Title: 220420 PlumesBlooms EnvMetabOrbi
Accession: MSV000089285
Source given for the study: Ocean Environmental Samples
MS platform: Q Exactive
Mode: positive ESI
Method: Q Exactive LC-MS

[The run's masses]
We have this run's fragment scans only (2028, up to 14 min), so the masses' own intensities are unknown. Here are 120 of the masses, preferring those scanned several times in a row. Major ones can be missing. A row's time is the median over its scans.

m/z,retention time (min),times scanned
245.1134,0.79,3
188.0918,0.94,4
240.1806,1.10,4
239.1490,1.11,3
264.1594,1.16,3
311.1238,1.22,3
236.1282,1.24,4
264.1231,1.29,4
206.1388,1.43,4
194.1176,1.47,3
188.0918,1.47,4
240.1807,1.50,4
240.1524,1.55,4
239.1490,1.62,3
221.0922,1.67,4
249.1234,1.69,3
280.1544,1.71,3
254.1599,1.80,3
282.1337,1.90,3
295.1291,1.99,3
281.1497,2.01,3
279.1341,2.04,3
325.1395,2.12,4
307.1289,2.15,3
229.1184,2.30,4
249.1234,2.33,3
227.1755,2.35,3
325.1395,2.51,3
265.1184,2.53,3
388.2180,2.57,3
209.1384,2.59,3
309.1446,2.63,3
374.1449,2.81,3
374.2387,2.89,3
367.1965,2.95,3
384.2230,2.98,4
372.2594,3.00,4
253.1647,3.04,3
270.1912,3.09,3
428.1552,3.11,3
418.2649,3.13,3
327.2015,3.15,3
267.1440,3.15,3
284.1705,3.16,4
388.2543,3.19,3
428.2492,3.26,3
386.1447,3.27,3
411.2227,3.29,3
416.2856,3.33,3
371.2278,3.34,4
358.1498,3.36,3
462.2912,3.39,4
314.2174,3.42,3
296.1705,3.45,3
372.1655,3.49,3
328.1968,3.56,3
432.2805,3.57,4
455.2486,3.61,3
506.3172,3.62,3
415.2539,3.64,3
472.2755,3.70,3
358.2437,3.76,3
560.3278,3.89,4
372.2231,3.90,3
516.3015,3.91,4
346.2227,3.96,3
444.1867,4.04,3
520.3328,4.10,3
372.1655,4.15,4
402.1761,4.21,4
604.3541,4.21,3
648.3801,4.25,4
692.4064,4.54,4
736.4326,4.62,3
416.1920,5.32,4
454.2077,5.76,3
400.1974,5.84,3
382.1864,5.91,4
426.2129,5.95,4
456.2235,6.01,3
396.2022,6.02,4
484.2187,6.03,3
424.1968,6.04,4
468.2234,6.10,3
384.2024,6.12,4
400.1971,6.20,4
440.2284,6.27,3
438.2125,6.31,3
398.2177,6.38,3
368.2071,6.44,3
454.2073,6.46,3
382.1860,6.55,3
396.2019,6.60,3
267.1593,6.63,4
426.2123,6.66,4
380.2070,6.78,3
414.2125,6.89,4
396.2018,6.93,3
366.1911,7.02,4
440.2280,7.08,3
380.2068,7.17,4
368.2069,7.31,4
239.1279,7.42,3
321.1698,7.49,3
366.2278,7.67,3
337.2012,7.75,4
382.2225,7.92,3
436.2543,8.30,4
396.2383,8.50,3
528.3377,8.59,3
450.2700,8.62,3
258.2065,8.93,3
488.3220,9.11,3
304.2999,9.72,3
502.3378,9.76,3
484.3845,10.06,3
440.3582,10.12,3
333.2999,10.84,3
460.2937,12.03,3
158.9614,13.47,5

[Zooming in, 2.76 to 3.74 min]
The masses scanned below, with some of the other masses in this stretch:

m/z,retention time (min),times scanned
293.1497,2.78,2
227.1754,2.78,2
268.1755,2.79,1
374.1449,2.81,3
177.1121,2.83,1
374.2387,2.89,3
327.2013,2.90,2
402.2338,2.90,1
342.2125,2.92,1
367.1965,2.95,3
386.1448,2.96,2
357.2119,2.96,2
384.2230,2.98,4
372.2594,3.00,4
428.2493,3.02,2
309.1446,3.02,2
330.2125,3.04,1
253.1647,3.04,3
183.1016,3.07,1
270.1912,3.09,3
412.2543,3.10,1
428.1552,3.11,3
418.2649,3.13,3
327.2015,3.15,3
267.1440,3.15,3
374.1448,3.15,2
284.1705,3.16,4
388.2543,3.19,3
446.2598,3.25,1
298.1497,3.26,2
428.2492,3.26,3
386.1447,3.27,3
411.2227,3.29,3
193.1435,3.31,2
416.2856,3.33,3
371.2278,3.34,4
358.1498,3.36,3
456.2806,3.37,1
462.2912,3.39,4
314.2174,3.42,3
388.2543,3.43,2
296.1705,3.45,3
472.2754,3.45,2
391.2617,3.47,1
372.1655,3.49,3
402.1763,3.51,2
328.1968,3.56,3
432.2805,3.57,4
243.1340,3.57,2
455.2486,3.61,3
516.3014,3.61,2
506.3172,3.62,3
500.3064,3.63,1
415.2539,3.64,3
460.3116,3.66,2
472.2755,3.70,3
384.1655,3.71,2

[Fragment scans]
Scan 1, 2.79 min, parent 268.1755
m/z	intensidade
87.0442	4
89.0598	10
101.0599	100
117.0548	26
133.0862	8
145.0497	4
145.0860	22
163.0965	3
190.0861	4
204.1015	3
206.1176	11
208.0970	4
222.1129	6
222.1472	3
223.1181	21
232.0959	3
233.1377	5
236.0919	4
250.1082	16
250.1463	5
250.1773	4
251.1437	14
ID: Likely formula C11H22O6 ([M+NH4]+, ion C11H26NO6+).

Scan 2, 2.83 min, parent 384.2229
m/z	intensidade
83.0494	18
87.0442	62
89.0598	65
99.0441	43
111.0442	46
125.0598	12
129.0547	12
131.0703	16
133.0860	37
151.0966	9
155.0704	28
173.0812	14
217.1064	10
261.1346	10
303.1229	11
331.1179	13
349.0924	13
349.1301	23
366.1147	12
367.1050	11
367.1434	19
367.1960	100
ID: Assigned product ions: 367.1960 C16H31O9+, 133.0860 C6H13O3+, 111.0442 C6H7O2+, 99.0441 C5H7O2+, 89.0598 C4H9O2+, 87.0442 C4H7O2+. Likely formula C16H30O9 ([M+NH4]+, ion C16H34NO9+).
Structure candidates for C16H30O9 [M+NH4]+, most likely first: OCCOCCOCCOC=COC=COCCOCCOCCO: 13%; none of these: 87%

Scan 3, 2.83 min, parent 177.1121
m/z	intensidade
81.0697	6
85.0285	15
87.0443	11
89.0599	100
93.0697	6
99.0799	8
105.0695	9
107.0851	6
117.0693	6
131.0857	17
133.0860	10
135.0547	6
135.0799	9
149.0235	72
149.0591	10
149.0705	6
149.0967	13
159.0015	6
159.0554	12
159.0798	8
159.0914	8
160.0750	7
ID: Composition C8H17O4+; not identified further.

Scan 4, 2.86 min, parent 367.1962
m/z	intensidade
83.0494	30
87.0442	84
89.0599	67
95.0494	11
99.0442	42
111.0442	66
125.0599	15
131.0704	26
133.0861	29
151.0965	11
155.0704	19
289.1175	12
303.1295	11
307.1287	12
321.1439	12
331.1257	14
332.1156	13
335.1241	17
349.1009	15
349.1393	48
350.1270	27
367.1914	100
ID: Elutes with scan 2, and together they fit one molecule, C16H30O9, as [M+NH4]+ there and [M+H]+ here. From this scan alone: Small ions: 111.0442 C6H7O2+, 99.0442 C5H7O2+, 89.0599 C4H9O2+, 87.0442 C4H7O2+, 83.0494 C5H7O+. Formula candidates: C16H31O9+, score 0.34. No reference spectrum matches.

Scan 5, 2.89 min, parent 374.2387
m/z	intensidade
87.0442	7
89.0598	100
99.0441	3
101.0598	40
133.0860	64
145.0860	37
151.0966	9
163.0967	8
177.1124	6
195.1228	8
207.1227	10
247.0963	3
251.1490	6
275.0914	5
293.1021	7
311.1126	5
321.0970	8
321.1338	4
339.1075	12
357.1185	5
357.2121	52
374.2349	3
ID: Peaks explained: 357.2121 C15H33O9+, 151.0966 C6H15O4+, 145.0860 C7H13O3+, 133.0860 C6H13O3+, 101.0598 C5H9O2+, 89.0598 C4H9O2+. Likely formula C15H32O9 ([M+NH4]+, ion C15H36NO9+). Likely class: Glycerolipids.

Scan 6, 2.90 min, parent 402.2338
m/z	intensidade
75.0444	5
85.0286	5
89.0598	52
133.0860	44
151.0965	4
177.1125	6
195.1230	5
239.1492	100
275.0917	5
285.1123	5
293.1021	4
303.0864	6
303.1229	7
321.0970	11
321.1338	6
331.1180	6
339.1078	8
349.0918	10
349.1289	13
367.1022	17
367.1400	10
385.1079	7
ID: Likely formula C16H32O10 ([M+NH4]+, ion C16H36NO10+). Likely class: Organooxygen compounds.

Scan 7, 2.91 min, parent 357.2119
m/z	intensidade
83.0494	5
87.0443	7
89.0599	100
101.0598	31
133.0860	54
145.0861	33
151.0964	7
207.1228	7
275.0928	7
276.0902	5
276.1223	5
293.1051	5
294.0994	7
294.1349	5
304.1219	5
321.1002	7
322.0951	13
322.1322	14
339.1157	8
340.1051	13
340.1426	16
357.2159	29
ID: Appears at about the same time as scan 5, and together they fit one molecule, C15H32O9, as [M+NH4]+ there and [M+H]+ here. So this ion is probably C15H33O9+.

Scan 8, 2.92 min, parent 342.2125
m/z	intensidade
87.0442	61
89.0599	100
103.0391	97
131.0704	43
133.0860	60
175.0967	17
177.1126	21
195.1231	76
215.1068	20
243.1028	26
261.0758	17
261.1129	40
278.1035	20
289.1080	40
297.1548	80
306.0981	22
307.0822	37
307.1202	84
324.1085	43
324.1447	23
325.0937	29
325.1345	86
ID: Neutral losses: C2H7N to 297.1548. Tentative composition C14H32NO8+.

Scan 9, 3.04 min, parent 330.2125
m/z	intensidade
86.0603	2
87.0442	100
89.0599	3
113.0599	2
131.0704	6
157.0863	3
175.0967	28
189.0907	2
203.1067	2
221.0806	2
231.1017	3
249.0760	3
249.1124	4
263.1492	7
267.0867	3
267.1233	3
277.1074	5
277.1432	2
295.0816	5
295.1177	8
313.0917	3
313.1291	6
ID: Composition C13H32NO8+; not identified further. Another ion of the same compound would help confirm this.

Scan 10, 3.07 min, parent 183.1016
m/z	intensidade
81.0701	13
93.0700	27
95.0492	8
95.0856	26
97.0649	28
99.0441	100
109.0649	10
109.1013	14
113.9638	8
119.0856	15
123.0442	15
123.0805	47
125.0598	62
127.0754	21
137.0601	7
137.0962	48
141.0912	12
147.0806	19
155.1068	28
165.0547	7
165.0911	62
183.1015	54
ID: Composition C10H15O3+; not identified further.

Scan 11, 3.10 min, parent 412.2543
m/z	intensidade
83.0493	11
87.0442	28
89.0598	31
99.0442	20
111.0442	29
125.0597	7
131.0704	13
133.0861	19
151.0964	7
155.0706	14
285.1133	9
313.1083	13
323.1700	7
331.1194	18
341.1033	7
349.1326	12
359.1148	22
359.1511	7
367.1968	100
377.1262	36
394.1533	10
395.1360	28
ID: Neutral losses: C2H7N to 367.1968. Tentative composition C18H38NO9+. Another ion of the same compound would help confirm this.

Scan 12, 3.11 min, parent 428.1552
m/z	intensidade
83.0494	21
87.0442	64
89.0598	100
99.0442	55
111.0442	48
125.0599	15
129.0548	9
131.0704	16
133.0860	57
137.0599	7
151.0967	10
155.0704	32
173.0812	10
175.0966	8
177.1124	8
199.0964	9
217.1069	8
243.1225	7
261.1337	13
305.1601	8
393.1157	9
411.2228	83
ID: Likely formula C19H22O10 ([M+NH4]+, ion C19H26NO10+).

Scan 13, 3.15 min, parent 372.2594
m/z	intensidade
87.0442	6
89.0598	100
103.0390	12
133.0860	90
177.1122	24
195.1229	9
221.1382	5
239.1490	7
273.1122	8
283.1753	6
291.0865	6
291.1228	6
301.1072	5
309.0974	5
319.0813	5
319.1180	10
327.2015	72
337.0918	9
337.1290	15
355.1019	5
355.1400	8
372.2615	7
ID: Likely formula C16H34O8 ([M+NH4]+, ion C16H38NO8+). Likely class: Organooxygen compounds.
Structure candidates for C16H34O8 [M+NH4]+, most likely first: CCOCCOCCOCCOCCOCCOCCOCCO: 20%; none of these: 80%

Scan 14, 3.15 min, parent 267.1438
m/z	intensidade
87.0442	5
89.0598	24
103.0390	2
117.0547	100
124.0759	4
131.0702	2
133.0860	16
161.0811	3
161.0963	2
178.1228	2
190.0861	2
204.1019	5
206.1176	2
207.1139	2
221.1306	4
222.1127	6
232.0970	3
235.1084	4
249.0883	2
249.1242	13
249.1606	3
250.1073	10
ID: Fragments: 117.0547 C5H9O3+, 89.0598 C4H9O2+. Likely formula C11H22O7 ([M+H]+, ion C11H23O7+). Likely class: Carboxylic acids and derivatives.
Structure candidates for C11H22O7 [M+H]+, most likely first: COC(=O)COCCOCCOCCOCCO: 22%; none of these: 78%

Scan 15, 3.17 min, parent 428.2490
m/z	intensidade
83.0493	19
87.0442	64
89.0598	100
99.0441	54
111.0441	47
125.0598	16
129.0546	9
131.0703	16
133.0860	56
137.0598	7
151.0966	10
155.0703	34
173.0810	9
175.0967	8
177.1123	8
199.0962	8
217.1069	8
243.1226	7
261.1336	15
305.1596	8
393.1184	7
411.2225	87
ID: Likely formula C18H34O10 ([M+NH4]+, ion C18H38NO10+).

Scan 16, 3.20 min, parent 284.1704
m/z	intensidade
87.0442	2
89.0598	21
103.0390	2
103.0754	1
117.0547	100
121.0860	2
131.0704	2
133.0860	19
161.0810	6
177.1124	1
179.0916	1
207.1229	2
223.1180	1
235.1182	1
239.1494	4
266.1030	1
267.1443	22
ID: Elutes with scan 14, and the two masses fit one molecule, C11H22O7, as [M+H]+ there and [M+NH4]+ here. Neutral losses: NH3 to 267.1443. [M+NH4]+ of C11H22O7; best candidate, uncertain: COC(=O)COCCOCCOCCOCCO.
Structure candidates for C11H22O7 [M+NH4]+, most likely first: COC(=O)COCCOCCOCCOCCO: 69%; none of these: 31%

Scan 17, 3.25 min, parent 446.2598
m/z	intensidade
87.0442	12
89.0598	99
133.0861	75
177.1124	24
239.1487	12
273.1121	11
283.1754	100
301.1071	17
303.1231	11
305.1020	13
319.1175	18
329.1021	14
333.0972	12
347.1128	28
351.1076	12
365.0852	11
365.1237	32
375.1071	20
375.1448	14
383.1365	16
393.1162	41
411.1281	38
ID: Tentative composition C18H40NO11+. Another ion of the same compound would help confirm this.

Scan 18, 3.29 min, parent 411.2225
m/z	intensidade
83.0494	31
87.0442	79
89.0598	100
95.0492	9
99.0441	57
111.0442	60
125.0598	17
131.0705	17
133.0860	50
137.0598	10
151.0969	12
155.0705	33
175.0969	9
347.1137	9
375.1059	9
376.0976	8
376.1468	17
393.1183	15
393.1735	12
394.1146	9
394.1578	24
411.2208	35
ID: Appears at about the same time as scan 15, and the two masses fit one molecule, C18H34O10, as [M+NH4]+ there and [M+H]+ here. So this ion is probably C18H35O10+.
Structure candidates for C18H34O10 [M+H]+, most likely first: OCCOCCOCCOC1COC2C(OCCOCCOCCO)COC12 (in silico): 10%; none of these: 90%

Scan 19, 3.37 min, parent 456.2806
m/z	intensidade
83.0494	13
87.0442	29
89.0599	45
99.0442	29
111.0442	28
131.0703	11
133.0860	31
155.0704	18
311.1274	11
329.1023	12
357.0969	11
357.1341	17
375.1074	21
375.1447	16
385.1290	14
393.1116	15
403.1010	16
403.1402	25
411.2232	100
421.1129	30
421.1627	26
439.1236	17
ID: Neutral losses: C2H7N to 411.2232. Small ions: 133.0860 C6H13O3+, 111.0442 C6H7O2+, 99.0442 C5H7O2+, 89.0599 C4H9O2+, 87.0442 C4H7O2+. Formula candidates: C20H42NO10+, score 0.24. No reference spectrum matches.

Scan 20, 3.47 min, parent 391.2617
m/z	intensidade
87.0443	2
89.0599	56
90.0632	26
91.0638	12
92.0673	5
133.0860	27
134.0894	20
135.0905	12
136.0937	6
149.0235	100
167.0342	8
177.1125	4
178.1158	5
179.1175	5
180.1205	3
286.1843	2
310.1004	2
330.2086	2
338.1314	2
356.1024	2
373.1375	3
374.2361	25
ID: Neutral losses: NH3 to 374.2361. Formula candidates: C19H39N2O4S+, score 0.55. Top candidate: [M+H]+ of C19H38N2O4S. Assuming C19H39N2O4S+: assigned product ions: 374.2361 C19H36NO4S+, 179.1175 C10H15N2O+, 167.0342 C8H7O4+, 149.0235 C8H5O3+. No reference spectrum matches.

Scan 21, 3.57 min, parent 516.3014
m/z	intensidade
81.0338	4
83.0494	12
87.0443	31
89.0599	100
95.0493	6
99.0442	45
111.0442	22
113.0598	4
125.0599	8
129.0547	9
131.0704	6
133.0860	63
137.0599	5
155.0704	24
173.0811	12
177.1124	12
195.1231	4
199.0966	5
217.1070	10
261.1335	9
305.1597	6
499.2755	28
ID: Neutral losses: NH3 to 499.2755. Tentative composition C22H46NO12+.
Structure candidates for C22H42O12 [M+NH4]+, most likely first: OCCOCCOCCOCCOC1COC2C(OCCOCCOCCOCCO)COC12: 28%; O=C(CCCCC(=O)OCCOCCOCCOCCO)OCCOCCOCCOCCO: 6%; OCCOCCOCCOCCOCCOC1COC2C(OCCOCCOCCO)COC12 (in silico): 3%; none of these: 63%

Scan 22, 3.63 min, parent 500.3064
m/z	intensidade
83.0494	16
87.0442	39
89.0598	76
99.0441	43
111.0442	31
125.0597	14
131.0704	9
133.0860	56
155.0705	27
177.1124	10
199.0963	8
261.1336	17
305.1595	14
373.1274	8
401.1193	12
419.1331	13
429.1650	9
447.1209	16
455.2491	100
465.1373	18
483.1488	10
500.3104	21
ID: Neutral losses: C2H7N to 455.2491. Tentative composition C22H46NO11+.
Structure candidates for C22H42O11 [M+NH4]+, most likely first: CCOCCOCCOCCOC1COC2C(OCCOCCOCCOCCO)COC12 (in silico): 12%; none of these: 88%

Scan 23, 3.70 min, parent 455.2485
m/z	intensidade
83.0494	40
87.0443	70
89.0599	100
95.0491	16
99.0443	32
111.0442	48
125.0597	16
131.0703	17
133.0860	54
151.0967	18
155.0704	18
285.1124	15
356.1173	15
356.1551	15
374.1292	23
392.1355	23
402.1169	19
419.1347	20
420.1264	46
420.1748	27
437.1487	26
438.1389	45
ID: Tentative composition C20H39O11+.
Structure candidates for C20H38O11 [M+H]+, most likely first: COCC1OC(OC2(COC)OC(COC)C(OC)C2OC)C(OC)C(OC)C1OC: 20%; Methyl cellulose, COCC1OC(OC2C(COC)OC(OC)C(OC)C2OC)C(OC)C(OC)C1OC: 16%; COCC1OC(OC2OC(COC)C(OC)C(OC)C2OC)C(OC)C(OC)C1OC: 4%; none of these: 60%

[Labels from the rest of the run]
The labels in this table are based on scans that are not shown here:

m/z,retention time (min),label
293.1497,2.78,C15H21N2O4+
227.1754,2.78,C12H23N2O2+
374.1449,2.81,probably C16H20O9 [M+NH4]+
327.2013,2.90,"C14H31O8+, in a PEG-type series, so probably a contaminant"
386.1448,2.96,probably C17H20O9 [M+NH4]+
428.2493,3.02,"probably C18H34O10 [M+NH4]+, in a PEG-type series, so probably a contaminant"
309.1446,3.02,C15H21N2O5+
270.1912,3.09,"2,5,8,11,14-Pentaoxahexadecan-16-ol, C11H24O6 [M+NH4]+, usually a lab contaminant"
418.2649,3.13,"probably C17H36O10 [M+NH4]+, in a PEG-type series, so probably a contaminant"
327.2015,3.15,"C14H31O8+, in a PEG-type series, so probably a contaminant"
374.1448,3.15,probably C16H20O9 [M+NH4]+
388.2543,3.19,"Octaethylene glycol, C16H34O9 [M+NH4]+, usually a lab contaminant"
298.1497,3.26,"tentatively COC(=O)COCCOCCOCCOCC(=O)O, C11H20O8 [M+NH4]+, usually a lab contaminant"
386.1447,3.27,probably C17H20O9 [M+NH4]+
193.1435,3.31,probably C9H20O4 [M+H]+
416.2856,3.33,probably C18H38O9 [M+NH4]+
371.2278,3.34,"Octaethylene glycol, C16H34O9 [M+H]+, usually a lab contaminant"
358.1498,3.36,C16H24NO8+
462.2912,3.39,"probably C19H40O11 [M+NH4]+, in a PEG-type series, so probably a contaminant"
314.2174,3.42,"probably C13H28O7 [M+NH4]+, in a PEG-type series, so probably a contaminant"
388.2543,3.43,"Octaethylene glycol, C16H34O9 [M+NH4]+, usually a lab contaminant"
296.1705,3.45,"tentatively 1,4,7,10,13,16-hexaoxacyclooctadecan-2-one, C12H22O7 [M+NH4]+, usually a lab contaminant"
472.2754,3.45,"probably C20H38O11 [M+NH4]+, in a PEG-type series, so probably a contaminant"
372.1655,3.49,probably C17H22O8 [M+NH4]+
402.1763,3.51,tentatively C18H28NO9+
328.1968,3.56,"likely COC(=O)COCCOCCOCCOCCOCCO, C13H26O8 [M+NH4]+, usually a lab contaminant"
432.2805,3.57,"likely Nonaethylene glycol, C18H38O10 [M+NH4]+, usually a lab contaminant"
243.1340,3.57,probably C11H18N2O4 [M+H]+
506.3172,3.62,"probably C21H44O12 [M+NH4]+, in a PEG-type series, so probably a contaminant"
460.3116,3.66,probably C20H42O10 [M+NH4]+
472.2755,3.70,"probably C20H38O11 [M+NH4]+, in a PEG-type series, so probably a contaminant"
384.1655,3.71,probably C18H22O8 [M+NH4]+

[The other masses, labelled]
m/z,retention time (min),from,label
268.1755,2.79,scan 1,probably C11H22O6 [M+NH4]+
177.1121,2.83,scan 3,C8H17O4+
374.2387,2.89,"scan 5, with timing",probably [M+NH4]+ of the molecule that gives 357.2119 (C15H32O9)
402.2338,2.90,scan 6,probably C16H32O10 [M+NH4]+
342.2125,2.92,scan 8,tentatively C14H32NO8+
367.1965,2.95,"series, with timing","probably [M+H]+ of the molecule that gives 384.2230 (C16H30O9), in a PEG-type series, so probably a contaminant"
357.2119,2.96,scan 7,probably C15H32O9 [M+H]+
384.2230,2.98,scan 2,"probably C16H30O9 [M+NH4]+, in a PEG-type series, so probably a contaminant"
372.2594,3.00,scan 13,probably C16H34O8 [M+NH4]+
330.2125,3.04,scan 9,"probably C13H32NO8+, in a PEG-type series, so probably a contaminant"
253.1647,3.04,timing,"probably [M+H]+ of the molecule that gives 270.1912 (2,5,8,11,14-Pentaoxahexadecan-16-ol), usually a lab contaminant"
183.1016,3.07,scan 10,C10H15O3+
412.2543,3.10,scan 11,"tentatively C18H38NO9+, in a PEG-type series, so probably a contaminant"
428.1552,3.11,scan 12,probably C19H22O10 [M+NH4]+
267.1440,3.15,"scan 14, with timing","probably [M+H]+ of the molecule that gives 284.1705 (tentatively COC(=O)COCCOCCOCCOCCO), usually a lab contaminant"
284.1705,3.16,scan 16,"tentatively COC(=O)COCCOCCOCCOCCO, C11H22O7 [M+NH4]+, usually a lab contaminant"
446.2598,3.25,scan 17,tentatively C18H40NO11+
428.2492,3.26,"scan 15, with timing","probably [M+NH4]+ of the molecule that gives 411.2227 (C18H34O10), in a PEG-type series, so probably a contaminant"
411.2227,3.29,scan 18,"probably C18H34O10 [M+H]+, in a PEG-type series, so probably a contaminant"
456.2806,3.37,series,"likely a PEG-type polymer or detergent, one of a series with steps of C2H4O"
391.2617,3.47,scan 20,unknown
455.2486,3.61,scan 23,"tentatively C20H39O11+, in a PEG-type series, so probably a contaminant"
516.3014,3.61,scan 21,"tentatively C22H46NO12+, in a PEG-type series, so probably a contaminant"
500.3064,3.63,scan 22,"tentatively C22H46NO11+, in a PEG-type series, so probably a contaminant"
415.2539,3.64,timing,"probably [M+H]+ of the molecule that gives 432.2805 (likely Nonaethylene glycol), usually a lab contaminant"

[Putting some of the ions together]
- At 2.96 min, 2 masses probably come from one molecule, C15H32O9: 357.2119 [M+H]+ and 374.2387 [M+NH4]+.
- At 2.98 min, 2 masses probably come from one molecule, C16H30O9, in a PEG-type series, so probably a contaminant: 384.2230 [M+NH4]+ and 367.1965 [M+H]+.
- At 3.09 min, 2 masses probably come from one molecule, 2,5,8,11,14-Pentaoxahexadecan-16-ol (C11H24O6), usually a lab contaminant: 270.1912 [M+NH4]+ and 253.1647 [M+H]+.
- At 3.16 min, 2 masses probably come from one molecule, tentatively COC(=O)COCCOCCOCCOCCO (C11H22O7), usually a lab contaminant: 284.1705 [M+NH4]+ and 267.1440 [M+H]+.
- At 3.29 min, 2 masses probably come from one molecule, C18H34O10, in a PEG-type series, so probably a contaminant: 411.2227 [M+H]+ and 428.2492 [M+NH4]+.
- At 3.57 min, 2 masses probably come from one molecule, likely Nonaethylene glycol (C18H38O10), usually a lab contaminant: 432.2805 [M+NH4]+ and 415.2539 [M+H]+.